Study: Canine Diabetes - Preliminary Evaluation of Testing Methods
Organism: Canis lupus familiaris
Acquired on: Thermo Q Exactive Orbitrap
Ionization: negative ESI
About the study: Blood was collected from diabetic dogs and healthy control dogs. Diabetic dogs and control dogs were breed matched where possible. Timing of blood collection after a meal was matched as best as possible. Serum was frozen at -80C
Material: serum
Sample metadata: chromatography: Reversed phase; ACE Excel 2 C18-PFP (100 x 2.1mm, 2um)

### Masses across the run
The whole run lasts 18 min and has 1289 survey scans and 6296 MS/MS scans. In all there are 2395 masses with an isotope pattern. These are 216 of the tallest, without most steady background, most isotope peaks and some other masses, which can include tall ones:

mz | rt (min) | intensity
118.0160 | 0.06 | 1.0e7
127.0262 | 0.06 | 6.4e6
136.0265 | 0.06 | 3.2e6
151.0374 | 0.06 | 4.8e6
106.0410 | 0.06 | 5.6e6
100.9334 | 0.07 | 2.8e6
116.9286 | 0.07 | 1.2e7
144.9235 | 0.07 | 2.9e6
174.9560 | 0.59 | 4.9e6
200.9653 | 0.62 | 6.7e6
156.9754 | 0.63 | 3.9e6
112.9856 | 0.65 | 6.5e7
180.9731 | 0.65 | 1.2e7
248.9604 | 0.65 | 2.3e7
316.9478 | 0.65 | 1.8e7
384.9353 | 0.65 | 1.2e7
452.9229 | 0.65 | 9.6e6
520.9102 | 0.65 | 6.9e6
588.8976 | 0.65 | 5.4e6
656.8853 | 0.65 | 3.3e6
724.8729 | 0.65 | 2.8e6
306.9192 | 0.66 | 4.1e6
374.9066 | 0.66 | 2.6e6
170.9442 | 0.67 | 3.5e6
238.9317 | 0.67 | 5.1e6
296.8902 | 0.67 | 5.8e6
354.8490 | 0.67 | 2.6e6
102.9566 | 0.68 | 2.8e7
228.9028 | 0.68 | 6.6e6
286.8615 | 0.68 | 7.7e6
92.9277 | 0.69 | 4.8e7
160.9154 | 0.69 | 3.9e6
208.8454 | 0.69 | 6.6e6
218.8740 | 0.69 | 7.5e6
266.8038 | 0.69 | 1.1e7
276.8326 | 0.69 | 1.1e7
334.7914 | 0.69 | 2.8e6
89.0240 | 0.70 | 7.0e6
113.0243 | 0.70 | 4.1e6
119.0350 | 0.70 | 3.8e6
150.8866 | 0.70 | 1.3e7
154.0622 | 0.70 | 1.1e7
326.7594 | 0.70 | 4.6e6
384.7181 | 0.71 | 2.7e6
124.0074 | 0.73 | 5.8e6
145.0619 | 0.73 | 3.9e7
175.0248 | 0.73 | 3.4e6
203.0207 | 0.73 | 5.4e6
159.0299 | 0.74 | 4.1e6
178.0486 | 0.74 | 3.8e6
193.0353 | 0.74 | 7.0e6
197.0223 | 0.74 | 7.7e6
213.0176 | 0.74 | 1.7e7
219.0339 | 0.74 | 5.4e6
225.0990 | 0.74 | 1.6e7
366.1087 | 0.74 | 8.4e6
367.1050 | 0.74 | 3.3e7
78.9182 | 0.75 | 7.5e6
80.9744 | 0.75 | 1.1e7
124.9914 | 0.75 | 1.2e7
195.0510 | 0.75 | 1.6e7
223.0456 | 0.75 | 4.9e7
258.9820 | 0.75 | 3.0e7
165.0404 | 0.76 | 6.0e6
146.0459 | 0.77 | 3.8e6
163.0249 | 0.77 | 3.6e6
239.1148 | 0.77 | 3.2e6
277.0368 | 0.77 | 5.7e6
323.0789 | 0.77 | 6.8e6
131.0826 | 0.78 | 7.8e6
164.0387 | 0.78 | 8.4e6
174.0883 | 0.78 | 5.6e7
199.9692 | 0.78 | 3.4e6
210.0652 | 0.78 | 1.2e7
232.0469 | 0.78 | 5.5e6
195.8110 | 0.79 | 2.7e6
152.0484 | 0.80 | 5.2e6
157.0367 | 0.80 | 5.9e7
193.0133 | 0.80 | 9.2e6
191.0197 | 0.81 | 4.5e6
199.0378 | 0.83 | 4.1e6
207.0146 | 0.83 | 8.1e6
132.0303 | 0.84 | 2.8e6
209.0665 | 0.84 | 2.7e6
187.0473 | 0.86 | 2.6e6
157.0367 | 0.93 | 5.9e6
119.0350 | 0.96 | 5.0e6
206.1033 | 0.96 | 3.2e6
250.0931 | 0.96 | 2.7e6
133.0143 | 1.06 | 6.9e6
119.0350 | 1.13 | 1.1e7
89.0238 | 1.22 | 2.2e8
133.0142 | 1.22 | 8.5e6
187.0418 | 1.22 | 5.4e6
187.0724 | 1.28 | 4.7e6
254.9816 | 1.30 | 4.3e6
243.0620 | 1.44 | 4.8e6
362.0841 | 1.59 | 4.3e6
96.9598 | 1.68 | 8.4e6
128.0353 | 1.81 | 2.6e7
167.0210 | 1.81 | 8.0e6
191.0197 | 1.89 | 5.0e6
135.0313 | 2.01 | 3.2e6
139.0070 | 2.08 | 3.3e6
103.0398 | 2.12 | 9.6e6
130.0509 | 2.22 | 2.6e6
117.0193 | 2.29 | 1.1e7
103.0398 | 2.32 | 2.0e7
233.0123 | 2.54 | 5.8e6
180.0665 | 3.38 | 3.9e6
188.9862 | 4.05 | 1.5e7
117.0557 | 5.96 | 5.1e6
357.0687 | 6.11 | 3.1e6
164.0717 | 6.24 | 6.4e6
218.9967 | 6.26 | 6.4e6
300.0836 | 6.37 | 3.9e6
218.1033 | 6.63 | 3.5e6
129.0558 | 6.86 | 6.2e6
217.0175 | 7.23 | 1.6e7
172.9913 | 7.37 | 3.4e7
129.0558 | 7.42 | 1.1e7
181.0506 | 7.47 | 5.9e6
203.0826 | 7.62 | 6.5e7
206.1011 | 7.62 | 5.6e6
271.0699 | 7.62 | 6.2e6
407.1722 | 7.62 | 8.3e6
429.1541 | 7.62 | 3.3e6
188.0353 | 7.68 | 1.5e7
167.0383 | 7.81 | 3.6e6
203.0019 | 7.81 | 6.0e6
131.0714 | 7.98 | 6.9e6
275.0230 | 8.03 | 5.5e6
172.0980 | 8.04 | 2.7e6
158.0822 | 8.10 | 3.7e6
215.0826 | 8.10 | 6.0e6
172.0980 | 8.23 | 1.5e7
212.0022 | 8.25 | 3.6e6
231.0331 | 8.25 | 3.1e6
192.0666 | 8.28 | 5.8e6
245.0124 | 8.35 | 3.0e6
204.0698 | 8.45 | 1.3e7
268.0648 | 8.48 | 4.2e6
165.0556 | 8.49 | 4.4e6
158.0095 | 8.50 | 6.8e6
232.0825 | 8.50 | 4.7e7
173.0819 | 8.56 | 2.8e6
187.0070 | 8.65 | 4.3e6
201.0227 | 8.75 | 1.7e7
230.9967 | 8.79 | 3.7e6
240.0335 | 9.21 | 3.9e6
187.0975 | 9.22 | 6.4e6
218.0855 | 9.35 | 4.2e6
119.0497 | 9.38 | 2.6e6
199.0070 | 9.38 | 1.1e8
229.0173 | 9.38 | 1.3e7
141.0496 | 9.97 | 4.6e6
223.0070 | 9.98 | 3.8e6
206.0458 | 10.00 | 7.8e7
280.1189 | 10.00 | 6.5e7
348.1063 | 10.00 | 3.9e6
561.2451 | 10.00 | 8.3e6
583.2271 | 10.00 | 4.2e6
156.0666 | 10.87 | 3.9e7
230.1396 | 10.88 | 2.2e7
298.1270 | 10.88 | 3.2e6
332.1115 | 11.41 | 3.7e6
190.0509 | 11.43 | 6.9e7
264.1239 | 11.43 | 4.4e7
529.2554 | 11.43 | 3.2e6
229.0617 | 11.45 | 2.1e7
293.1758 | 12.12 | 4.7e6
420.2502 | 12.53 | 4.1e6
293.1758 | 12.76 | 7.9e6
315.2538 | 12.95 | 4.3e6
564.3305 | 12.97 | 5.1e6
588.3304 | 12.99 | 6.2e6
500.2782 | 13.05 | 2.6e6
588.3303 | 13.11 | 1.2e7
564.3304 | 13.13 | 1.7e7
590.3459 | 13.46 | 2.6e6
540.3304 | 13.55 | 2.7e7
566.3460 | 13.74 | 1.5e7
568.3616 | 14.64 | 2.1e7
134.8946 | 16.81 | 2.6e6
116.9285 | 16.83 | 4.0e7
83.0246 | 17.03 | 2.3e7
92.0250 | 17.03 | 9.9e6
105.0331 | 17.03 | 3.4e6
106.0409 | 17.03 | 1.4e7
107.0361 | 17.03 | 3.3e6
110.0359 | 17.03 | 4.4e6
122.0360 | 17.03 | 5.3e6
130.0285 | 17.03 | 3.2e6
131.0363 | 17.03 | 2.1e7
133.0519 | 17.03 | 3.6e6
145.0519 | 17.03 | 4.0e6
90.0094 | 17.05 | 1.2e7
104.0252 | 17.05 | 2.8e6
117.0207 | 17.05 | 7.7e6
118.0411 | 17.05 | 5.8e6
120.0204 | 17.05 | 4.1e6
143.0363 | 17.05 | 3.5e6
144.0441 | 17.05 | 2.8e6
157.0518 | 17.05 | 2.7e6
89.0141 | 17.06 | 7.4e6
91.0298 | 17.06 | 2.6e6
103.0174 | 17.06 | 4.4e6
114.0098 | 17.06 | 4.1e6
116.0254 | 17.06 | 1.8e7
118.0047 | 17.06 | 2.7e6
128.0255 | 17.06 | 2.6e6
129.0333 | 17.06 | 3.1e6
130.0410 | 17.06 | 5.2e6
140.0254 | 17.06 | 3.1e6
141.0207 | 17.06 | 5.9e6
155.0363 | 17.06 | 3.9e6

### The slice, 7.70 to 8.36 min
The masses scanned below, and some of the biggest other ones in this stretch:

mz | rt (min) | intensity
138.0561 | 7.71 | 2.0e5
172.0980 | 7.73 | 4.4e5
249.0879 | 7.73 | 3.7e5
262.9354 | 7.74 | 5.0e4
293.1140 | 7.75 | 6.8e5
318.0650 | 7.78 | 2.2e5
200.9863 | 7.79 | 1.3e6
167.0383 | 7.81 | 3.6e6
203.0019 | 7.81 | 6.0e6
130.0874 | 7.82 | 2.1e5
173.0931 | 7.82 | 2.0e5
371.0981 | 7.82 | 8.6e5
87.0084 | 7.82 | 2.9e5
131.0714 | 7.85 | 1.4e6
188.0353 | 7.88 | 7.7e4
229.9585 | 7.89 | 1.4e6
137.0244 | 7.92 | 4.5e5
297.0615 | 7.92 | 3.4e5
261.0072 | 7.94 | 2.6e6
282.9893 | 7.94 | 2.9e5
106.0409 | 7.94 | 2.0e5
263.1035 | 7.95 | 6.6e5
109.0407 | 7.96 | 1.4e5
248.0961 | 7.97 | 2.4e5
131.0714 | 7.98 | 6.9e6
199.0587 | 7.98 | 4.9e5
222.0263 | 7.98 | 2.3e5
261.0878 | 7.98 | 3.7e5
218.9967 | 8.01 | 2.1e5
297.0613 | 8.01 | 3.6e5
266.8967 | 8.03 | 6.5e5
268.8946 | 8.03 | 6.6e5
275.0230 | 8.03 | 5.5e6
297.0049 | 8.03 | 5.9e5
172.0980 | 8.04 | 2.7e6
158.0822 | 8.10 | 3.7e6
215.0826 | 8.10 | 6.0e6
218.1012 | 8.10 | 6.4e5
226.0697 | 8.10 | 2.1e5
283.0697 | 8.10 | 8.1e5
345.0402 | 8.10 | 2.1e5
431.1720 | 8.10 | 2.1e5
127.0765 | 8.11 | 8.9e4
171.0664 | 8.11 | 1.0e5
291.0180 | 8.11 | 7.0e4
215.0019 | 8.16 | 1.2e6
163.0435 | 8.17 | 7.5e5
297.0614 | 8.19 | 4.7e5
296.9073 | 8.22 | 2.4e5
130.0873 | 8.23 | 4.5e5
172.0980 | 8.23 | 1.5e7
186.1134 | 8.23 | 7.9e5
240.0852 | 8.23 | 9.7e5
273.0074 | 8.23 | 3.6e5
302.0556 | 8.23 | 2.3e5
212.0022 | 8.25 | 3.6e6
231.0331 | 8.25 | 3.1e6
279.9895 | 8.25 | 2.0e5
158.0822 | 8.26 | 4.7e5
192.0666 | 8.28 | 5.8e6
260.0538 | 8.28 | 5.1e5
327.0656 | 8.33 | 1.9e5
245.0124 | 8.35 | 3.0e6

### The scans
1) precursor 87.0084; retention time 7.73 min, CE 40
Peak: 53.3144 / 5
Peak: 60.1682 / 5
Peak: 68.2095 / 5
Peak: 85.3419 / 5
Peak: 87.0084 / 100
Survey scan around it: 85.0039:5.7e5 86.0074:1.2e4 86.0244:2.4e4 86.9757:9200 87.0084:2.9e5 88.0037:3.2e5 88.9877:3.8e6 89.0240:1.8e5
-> The ion is C3H3O3-. May be an in-source fragment.

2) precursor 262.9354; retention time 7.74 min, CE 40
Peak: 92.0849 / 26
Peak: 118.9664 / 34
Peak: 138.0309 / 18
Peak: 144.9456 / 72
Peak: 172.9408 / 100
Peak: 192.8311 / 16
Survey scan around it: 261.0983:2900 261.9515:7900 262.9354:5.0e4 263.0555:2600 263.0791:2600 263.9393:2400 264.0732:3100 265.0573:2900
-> Likely inorganic or metal-containing ion.

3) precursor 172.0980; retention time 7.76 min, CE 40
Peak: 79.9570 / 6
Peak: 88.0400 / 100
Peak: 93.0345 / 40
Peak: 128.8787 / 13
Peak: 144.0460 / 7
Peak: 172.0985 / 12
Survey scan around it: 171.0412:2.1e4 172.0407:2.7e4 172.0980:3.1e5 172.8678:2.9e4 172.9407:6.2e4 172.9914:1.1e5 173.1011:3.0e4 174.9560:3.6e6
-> Ion C8H14NO3-, likely [M-H]- of C8H15NO3; structure open.
Fragment ions: 172.0985: precursor; 93.0345: C6H5O-; 88.0400: C3H6NO2- (C5H8O lost)

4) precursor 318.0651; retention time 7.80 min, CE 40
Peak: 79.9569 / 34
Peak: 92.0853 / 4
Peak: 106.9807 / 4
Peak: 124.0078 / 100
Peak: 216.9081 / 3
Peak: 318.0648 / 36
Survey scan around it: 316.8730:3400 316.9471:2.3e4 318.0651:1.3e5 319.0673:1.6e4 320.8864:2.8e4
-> Ion C12H16NO7S-, likely [M-H]- of C12H17NO7S; structure open.
Fragment ions: 318.0648: precursor; 124.0078: C2H6NO3S-

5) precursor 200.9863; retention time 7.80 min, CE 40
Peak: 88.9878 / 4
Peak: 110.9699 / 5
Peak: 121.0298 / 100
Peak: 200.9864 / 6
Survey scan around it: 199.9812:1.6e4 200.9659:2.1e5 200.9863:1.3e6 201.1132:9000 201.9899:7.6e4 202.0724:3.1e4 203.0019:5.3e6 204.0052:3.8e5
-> Ion C7H5O5S-, likely [M-H]- of C7H6O5S; structure open.
Candidates for C7H6O5S [M-H]-, with the chance of each: benzoic acid sulfate, O=C(OS(=O)(=O)O)c1ccccc1 (13%); O=Cc1cccc(OS(=O)(=O)O)c1 (4%); not listed (83%)
Fragment ions: 200.9864: precursor; 121.0298: C7H5O2- (SO3 lost); 88.9878: C2HO4-

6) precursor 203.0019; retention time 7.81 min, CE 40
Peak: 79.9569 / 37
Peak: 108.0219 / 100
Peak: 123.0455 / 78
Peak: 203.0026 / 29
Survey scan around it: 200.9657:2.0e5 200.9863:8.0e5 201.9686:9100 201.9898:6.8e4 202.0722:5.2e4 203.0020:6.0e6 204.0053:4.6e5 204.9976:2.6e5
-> Ion C7H7O5S-, likely [M-H]- of C7H8O5S; structure open.
Candidates for C7H8O5S [M-H]-, with the chance of each: 2-Methoxyphenol sulfate, COc1ccccc1OS(=O)(=O)O (26%); 3-Methoxyphenol sulfate, COc1cccc(OS(=O)(=O)O)c1 (7%); not listed (67%)
Fragment ions: 203.0026: precursor; 123.0455: C7H7O2- (SO3 lost); 108.0219: C6H4O2-•

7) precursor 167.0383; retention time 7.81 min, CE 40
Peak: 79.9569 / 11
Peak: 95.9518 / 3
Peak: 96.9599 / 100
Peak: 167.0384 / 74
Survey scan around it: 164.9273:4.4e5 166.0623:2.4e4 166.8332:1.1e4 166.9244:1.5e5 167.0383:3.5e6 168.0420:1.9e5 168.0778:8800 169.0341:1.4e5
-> Ion C5H11O4S-, likely [M-H]- of C5H12O4S; structure open. Likely class: Organic sulfuric acids and derivatives.
Candidates for C5H12O4S [M-H]-, with the chance of each: 1-pentanol sulfate, CCCCCOS(=O)(=O)O (13%); not listed (87%)
Fragment ions: 167.0384: precursor; 96.9599: HO4S- (C5H10 lost)

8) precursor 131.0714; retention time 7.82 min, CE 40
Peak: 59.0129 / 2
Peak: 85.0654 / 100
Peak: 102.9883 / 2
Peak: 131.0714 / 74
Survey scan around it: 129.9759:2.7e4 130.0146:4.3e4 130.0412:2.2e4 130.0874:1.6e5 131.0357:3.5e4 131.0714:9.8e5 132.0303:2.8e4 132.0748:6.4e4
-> The ion is C6H11O3-.
Fragment ions: 131.0714: precursor; 85.0654: C5H9O- (CH2O2 lost)

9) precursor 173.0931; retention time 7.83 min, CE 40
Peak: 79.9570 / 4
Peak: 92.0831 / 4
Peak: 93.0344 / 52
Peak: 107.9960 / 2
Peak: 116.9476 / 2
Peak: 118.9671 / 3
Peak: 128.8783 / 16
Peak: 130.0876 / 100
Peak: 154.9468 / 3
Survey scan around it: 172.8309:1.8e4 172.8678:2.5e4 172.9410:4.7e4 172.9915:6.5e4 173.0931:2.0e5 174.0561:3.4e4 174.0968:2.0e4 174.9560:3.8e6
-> The ion is C7H13N2O3-.
Fragment ions: 130.0876: C6H12NO2- (HNCO lost); 93.0344: C6H5O-

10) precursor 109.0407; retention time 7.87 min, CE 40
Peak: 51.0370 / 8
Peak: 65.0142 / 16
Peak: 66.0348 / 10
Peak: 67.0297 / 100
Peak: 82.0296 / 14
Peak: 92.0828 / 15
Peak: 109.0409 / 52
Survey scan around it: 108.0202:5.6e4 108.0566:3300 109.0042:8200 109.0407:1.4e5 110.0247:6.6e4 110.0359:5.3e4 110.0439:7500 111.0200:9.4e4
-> Ion C5H5N2O-, likely [M-H]- of C5H6N2O; structure open.
Candidates for C5H6N2O [M-H]-, with the chance of each: N-[(Z)-2-cyanoethenyl]acetamide, CC(=O)NC=CC#N (43%); N-(1-cyanoethenyl)acetamide, C=C(C#N)NC(C)=O (8%); not listed (49%)
Fragment ions: 109.0409: precursor; 82.0296: C4H4NO- (HCN lost); 67.0297: C3H3N2- (C2H2O lost); 66.0348: C4H4N- (HNCO lost); 65.0142: C3HN2- (C2H4O lost)

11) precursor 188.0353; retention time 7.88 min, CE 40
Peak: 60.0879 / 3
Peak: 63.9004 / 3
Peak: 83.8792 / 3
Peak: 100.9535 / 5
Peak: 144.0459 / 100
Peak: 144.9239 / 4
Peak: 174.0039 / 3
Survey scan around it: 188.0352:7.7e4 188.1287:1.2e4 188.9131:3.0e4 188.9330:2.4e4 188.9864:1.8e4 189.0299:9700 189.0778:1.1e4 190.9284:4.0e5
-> Ion C10H6NO3-, likely [M-H]- of C10H7NO3; structure open.
Candidates for C10H7NO3 [M-H]-, with the chance of each: Kynurenic acid, O=C(O)c1cc(=O)c2ccccc2[nH]1 (17%); alpha-cyano-4-hydroxycinnamic acid, N#CC(=Cc1ccc(O)cc1)C(=O)O (6%); 2-cyano-3-(3-hydroxyphenyl)-2-propenoic acid, N#CC(=Cc1cccc(O)c1)C(=O)O (3%); not listed (74%)
Fragment ions: 144.0459: C9H6NO- (CO2 lost)

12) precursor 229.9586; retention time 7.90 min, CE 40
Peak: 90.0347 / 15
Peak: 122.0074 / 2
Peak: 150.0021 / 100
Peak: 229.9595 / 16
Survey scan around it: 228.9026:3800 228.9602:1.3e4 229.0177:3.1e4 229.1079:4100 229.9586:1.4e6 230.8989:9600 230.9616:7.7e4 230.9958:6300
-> Ion C7H4NO4S2-, likely [M-H]- of C7H5NO4S2; structure open.
Fragment ions: 229.9595: precursor; 150.0021: C7H4NOS- (SO3 lost); 90.0347: C6H4N-

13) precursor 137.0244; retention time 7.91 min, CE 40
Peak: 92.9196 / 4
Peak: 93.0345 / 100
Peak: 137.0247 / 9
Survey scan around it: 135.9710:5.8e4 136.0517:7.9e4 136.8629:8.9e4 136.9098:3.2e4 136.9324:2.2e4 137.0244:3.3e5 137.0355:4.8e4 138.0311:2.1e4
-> Ion C7H5O3-, likely [M-H]- of C7H6O3; structure open.
Candidates for C7H6O3 [M-H]-, with the chance of each: Salicylic acid, O=C(O)c1ccccc1O (19%); 4-Hydroxybenzoic acid, O=C(O)c1ccc(O)cc1 (19%); 3-hydroxybenzoic acid, O=C(O)c1cccc(O)c1 (5%); not listed (57%)
Fragment ions: 137.0247: precursor; 93.0345: C6H5O- (CO2 lost)

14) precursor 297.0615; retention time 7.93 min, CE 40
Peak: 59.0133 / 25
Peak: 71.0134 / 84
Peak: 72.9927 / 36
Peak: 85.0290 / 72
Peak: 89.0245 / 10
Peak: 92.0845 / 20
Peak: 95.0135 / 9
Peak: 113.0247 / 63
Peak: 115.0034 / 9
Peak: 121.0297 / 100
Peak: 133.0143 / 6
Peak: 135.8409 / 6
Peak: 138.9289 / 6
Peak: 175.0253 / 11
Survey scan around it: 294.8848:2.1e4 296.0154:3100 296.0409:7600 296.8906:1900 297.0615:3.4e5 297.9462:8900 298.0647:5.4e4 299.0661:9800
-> Ion C13H13O8-, likely [M-H]- of C13H14O8; structure open. Likely class: Organooxygen compounds.
Candidates for C13H14O8 [M-H]-, with the chance of each: Benzoyl glucuronide, O=C(OC1OC(C(=O)O)C(O)C(O)C1O)c1ccccc1 (13%); not listed (87%)
Fragment ions: 175.0253: C6H7O6-; 133.0143: C4H5O5-; 121.0297: C7H5O2-; 115.0034: C4H3O4-; 113.0247: C5H5O3-; 95.0135: C5H3O2-; 89.0245: C3H5O3-; 85.0290: C4H5O2-; 72.9927: C2HO3-; 71.0134: C3H3O2-; 59.0133: C2H3O2-

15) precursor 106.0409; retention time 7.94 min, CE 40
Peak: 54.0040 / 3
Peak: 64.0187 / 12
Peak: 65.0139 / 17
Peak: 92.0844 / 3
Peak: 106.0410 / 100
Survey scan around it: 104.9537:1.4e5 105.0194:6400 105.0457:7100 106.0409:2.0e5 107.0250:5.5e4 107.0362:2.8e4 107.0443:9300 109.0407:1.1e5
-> Ion C5H4N3-, likely [M-H]- of C5H5N3; structure open.
Candidates for C5H5N3 [M-H]-, with the chance of each: 2-(1-aminoethylidene)propanedinitrile, CC(N)=C(C#N)C#N (6%); CC(CC#N)=NC#N (in silico) (5%); not listed (89%)
Fragment ions: 106.0410: precursor; 65.0139: C3HN2- (C2H3N lost); 64.0187: C4H2N- (CH2N2 lost)

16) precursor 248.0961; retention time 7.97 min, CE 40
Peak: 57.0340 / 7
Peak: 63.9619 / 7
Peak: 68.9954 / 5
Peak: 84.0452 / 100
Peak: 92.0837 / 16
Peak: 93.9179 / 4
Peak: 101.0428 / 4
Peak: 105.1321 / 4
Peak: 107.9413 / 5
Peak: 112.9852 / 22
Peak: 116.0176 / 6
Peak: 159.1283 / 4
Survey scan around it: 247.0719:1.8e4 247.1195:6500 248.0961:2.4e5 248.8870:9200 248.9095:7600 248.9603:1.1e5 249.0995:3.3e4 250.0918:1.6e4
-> Ion C10H18NO4S-, likely [M-H]- of C10H19NO4S; structure open. Likely class: Carboxylic acids and derivatives.
Fragment ions: 116.0176: C4H6NOS-; 101.0428: C5H9S-; 84.0452: C4H6NO-; 57.0340: C3H5O-

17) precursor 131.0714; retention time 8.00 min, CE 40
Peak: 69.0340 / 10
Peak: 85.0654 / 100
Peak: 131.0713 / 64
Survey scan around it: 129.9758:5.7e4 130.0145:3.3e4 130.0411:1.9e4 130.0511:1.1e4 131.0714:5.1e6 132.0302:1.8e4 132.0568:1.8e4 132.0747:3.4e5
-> The ion is C6H11O3-.
Fragment ions: 131.0713: precursor; 85.0654: C5H9O- (CH2O2 lost); 69.0340: C4H5O- (C2H6O2 lost)

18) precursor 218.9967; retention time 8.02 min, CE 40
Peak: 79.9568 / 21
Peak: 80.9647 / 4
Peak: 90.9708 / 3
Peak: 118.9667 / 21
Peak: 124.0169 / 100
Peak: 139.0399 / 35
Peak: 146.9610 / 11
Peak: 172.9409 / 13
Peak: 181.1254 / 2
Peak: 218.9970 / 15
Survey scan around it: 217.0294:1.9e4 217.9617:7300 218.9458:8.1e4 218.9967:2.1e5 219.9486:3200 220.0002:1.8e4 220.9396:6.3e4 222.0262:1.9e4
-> The ion is C7H7O6S-.
Fragment ions: 218.9970: precursor; 139.0399: C7H7O3- (SO3 lost); 124.0169: C6H4O3-•

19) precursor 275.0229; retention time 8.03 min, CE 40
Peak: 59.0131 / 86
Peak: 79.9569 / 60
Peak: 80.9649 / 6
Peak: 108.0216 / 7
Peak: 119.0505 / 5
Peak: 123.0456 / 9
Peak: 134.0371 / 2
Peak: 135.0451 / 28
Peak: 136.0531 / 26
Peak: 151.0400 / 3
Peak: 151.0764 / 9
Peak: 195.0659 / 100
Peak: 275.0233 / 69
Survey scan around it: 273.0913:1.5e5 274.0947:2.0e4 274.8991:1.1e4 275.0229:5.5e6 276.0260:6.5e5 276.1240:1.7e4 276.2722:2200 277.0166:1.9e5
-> Putatively Dihydro-ferulic acid sulfate (C10H12O7S, [M-H]-): COc1cc(CCC(=O)O)ccc1OS(=O)(=O)O.
Fragment ions: 275.0233: precursor; 195.0659: C10H11O4- (SO3 lost); 151.0764: C9H11O2-; 151.0400: C8H7O3-; 136.0531: C8H8O2-•; 135.0451: C8H7O2-; 123.0456: C7H7O2-; 119.0505: C8H7O-; 80.9649: HO3S-; 59.0131: C2H3O2- acetate or sugar cross-ring ion

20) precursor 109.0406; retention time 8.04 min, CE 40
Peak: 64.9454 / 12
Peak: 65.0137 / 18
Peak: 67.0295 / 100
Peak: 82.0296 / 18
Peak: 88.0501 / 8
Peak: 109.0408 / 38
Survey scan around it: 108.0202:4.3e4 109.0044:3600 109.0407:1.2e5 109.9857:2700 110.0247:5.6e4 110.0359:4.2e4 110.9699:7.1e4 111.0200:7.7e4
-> Ion C5H5N2O-, likely [M-H]- of C5H6N2O; structure open.
Candidates for C5H6N2O [M-H]-, with the chance of each: N-[(Z)-2-cyanoethenyl]acetamide, CC(=O)NC=CC#N (43%); N-(1-cyanoethenyl)acetamide, C=C(C#N)NC(C)=O (8%); not listed (49%)
Fragment ions: 109.0408: precursor; 82.0296: C4H4NO- (HCN lost); 67.0295: C3H3N2- (C2H2O lost); 65.0137: C3HN2- (C2H4O lost)

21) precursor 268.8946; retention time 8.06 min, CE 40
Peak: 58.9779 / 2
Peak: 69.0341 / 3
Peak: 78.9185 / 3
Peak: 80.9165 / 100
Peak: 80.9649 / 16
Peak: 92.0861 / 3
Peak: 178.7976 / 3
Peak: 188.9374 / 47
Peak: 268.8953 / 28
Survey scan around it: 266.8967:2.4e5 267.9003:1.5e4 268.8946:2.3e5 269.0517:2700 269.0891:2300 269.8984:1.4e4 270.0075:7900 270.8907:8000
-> Likely inorganic or metal-containing ion.

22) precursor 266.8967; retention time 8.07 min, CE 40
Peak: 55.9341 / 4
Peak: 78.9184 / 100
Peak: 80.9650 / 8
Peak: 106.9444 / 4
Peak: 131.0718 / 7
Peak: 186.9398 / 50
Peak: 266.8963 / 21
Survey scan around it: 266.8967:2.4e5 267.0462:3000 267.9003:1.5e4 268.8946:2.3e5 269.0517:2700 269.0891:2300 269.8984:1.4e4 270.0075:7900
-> Tentative composition C6H4BrO5S-.
Candidates for C6H5BrO5S [M-H]-, with the chance of each: 4-bromo-2,5-dihydroxybenzenesulfonic acid, O=S(=O)(O)c1cc(O)c(Br)cc1O (12%); not listed (88%)
Fragment ions: 266.8963: precursor; 186.9398: C6H4BrO2- (SO3 lost); 80.9650: HO3S-; 78.9184: Br-

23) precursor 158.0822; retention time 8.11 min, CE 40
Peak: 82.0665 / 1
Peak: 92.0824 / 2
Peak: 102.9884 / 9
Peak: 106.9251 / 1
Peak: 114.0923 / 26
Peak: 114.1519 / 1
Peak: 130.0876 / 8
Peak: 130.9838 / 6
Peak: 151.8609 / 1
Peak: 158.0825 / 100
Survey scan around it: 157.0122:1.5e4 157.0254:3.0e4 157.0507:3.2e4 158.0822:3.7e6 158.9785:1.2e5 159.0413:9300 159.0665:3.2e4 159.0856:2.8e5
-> Ion C7H12NO3-, likely [M-H]- of C7H13NO3; structure open.
Candidates for C7H13NO3 [M-H]-, with the chance of each: 3-amino-5-methyl-2-oxohexanoic acid, CC(C)CC(N)C(=O)C(=O)O (18%); 2-formamido-4-methylpentanoic acid, CC(C)CC(NC=O)C(=O)O (16%); 2-formamido-3-methylpentanoic acid, CCC(C)C(NC=O)C(=O)O (6%); 3-amino-4-methyl-2-oxohexanoic acid, CCC(C)C(N)C(=O)C(=O)O (6%); 2-(2-methylbutylamino)-2-oxoacetic acid, CCC(C)CNC(=O)C(=O)O (6%); not listed (48%)
Fragment ions: 158.0825: precursor; 130.0876: C6H12NO2- (CO lost); 114.0923: C6H12NO- (CO2 lost); 82.0665: C5H8N- (C2H4O3 lost)

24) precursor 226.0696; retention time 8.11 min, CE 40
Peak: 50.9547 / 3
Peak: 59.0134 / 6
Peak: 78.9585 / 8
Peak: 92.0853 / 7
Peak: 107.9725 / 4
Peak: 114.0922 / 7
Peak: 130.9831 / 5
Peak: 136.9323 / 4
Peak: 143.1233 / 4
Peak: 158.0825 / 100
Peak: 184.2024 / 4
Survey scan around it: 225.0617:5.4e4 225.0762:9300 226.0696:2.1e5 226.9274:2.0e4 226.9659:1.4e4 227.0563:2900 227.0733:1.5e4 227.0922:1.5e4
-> Comes out with scan 23, and together they fit one molecule, C7H13NO3, as [M-H]- there and [M-H+HCOONa]- here. That would make the ion C8H13NNaO5-.
Fragment ions: 158.0825: C7H12NO3- (CHNaO2 lost); 114.0922: C6H12NO-; 59.0134: C2H3O2-

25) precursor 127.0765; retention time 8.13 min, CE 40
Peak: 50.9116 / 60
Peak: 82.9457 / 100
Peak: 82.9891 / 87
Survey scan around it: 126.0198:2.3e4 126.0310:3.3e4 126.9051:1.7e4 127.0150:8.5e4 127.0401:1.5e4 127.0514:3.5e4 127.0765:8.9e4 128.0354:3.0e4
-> Tentative composition C7H11O2-. The spectrum may be mixed.

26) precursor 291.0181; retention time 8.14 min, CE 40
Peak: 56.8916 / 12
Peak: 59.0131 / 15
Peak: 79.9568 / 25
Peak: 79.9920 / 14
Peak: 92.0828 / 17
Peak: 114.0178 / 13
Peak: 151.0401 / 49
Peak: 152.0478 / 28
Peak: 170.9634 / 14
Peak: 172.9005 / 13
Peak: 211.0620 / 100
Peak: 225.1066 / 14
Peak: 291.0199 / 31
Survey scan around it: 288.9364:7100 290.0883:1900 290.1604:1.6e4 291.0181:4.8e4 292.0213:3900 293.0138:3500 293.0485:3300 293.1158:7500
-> Tentative composition C10H11O8S-.
Fragment ions: 291.0199: precursor; 211.0620: C10H11O5- (SO3 lost); 152.0478: C8H8O3-•; 151.0401: C8H7O3-; 59.0131: C2H3O2-

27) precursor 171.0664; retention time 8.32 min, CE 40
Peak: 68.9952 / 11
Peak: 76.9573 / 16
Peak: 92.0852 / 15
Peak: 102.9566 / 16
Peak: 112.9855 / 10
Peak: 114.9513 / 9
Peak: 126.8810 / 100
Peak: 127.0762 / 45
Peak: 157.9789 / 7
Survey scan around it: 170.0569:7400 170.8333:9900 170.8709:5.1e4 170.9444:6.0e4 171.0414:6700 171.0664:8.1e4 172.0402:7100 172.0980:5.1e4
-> Tentative composition C8H11O4-. The call may need more than this one scan. Some main peaks are unassigned, so the spectrum may be mixed. The spectrum may be mixed.

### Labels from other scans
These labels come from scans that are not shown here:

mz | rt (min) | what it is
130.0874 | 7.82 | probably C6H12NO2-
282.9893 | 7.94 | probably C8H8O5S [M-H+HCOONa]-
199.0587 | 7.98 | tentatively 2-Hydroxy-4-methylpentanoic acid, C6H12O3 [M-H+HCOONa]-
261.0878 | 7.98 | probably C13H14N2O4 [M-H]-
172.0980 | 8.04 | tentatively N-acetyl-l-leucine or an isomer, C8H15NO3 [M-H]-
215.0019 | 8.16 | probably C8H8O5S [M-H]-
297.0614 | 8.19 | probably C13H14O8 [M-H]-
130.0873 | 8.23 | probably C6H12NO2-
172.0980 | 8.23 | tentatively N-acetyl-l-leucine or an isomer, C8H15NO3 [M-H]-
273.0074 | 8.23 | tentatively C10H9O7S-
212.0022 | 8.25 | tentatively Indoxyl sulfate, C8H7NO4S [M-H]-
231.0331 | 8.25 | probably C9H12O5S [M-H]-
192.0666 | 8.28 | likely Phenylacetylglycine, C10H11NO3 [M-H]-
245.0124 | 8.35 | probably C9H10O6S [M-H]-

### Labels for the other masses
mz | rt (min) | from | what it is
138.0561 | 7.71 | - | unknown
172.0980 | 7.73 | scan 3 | probably C8H15NO3 [M-H]-
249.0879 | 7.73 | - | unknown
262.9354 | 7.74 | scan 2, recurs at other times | probably an inorganic or metal-containing ion (perhaps background, or a peak's tail)
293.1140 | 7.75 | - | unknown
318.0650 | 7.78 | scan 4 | probably C12H17NO7S [M-H]-
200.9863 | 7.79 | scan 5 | probably C7H6O5S [M-H]-
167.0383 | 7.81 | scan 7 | probably C5H12O4S [M-H]-
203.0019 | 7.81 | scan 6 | probably C7H8O5S [M-H]-
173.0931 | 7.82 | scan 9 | C7H13N2O3-
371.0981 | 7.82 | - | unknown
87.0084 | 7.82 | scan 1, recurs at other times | probably C3H3O3- (perhaps background, or a peak's tail)
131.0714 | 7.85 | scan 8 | C6H11O3-
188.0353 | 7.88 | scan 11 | probably C10H7NO3 [M-H]-
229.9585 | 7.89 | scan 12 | probably C7H5NO4S2 [M-H]-
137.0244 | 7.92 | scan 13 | probably C7H6O3 [M-H]-
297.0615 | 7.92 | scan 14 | probably C13H14O8 [M-H]-
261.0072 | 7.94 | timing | probably [M+HCOO]- of the molecule that gives 282.9893 (C8H8O5S)
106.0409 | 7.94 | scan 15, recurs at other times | probably C5H5N3 [M-H]- (perhaps background, or a peak's tail)
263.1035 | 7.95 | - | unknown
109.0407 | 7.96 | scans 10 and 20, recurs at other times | probably C5H6N2O [M-H]- (perhaps background, or a peak's tail)
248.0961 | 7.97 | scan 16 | probably C10H19NO4S [M-H]-
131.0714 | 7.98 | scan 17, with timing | probably [M-H]- of the molecule that gives 199.0587 (tentatively 2-Hydroxy-4-methylpentanoic acid)
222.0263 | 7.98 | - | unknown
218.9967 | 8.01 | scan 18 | C7H7O6S-
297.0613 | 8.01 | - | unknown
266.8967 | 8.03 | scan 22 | tentatively C6H4BrO5S-
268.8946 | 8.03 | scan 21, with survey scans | probably an isotope peak of 266.8967
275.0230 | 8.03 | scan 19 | putatively Dihydro-ferulic acid sulfate, C10H12O7S [M-H]-
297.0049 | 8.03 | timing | probably [M+Na-2H]- of the molecule that gives 275.0230 (putatively Dihydro-ferulic acid sulfate)
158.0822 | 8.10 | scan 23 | probably C7H13NO3 [M-H]-
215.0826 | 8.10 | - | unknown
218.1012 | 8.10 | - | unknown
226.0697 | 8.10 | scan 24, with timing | probably [M-H+HCOONa]- of the molecule that gives 158.0822 (C7H13NO3)
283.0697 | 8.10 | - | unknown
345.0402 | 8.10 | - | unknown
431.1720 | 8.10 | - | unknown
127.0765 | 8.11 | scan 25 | tentatively C7H11O2- (the spectrum may be mixed)
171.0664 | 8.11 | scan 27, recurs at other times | tentatively C8H11O4- (the spectrum may be mixed) (perhaps background, or a peak's tail)
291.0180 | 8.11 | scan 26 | tentatively C10H11O8S-
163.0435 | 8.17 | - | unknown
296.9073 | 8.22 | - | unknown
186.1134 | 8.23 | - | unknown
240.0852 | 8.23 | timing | probably [M-H+HCOONa]- of the molecule that gives 172.0980 (tentatively N-acetyl-l-leucine or an isomer)
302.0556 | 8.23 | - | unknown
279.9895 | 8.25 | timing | probably [M-H+HCOONa]- of the molecule that gives 212.0022 (tentatively Indoxyl sulfate)
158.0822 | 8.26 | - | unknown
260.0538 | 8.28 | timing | probably [M-H+HCOONa]- of the molecule that gives 192.0666 (likely Phenylacetylglycine)
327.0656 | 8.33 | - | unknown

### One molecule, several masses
- At 7.94 min, 2 masses probably come from one molecule, C8H8O5S: 282.9893 [M-H+HCOONa]- and 261.0072 [M+HCOO]-.
- At 7.98 min, 2 masses probably come from one molecule, tentatively 2-Hydroxy-4-methylpentanoic acid (C6H12O3): 199.0587 [M-H+HCOONa]- and 131.0714 [M-H]-.
- At 8.03 min, 2 masses probably come from one molecule, putatively Dihydro-ferulic acid sulfate (C10H12O7S): 275.0230 [M-H]- and 297.0049 [M+Na-2H]-.
- At 8.10 min, 2 masses probably come from one molecule, C7H13NO3: 158.0822 [M-H]- and 226.0697 [M-H+HCOONa]-.
- At 8.23 min, 2 masses probably come from one molecule, tentatively N-acetyl-l-leucine or an isomer (C8H15NO3): 172.0980 [M-H]- and 240.0852 [M-H+HCOONa]-.
- At 8.25 min, 2 masses probably come from one molecule, tentatively Indoxyl sulfate (C8H7NO4S): 212.0022 [M-H]- and 279.9895 [M-H+HCOONa]-.
- At 8.28 min, 2 masses probably come from one molecule, likely Phenylacetylglycine (C10H11NO3): 192.0666 [M-H]- and 260.0538 [M-H+HCOONa]-.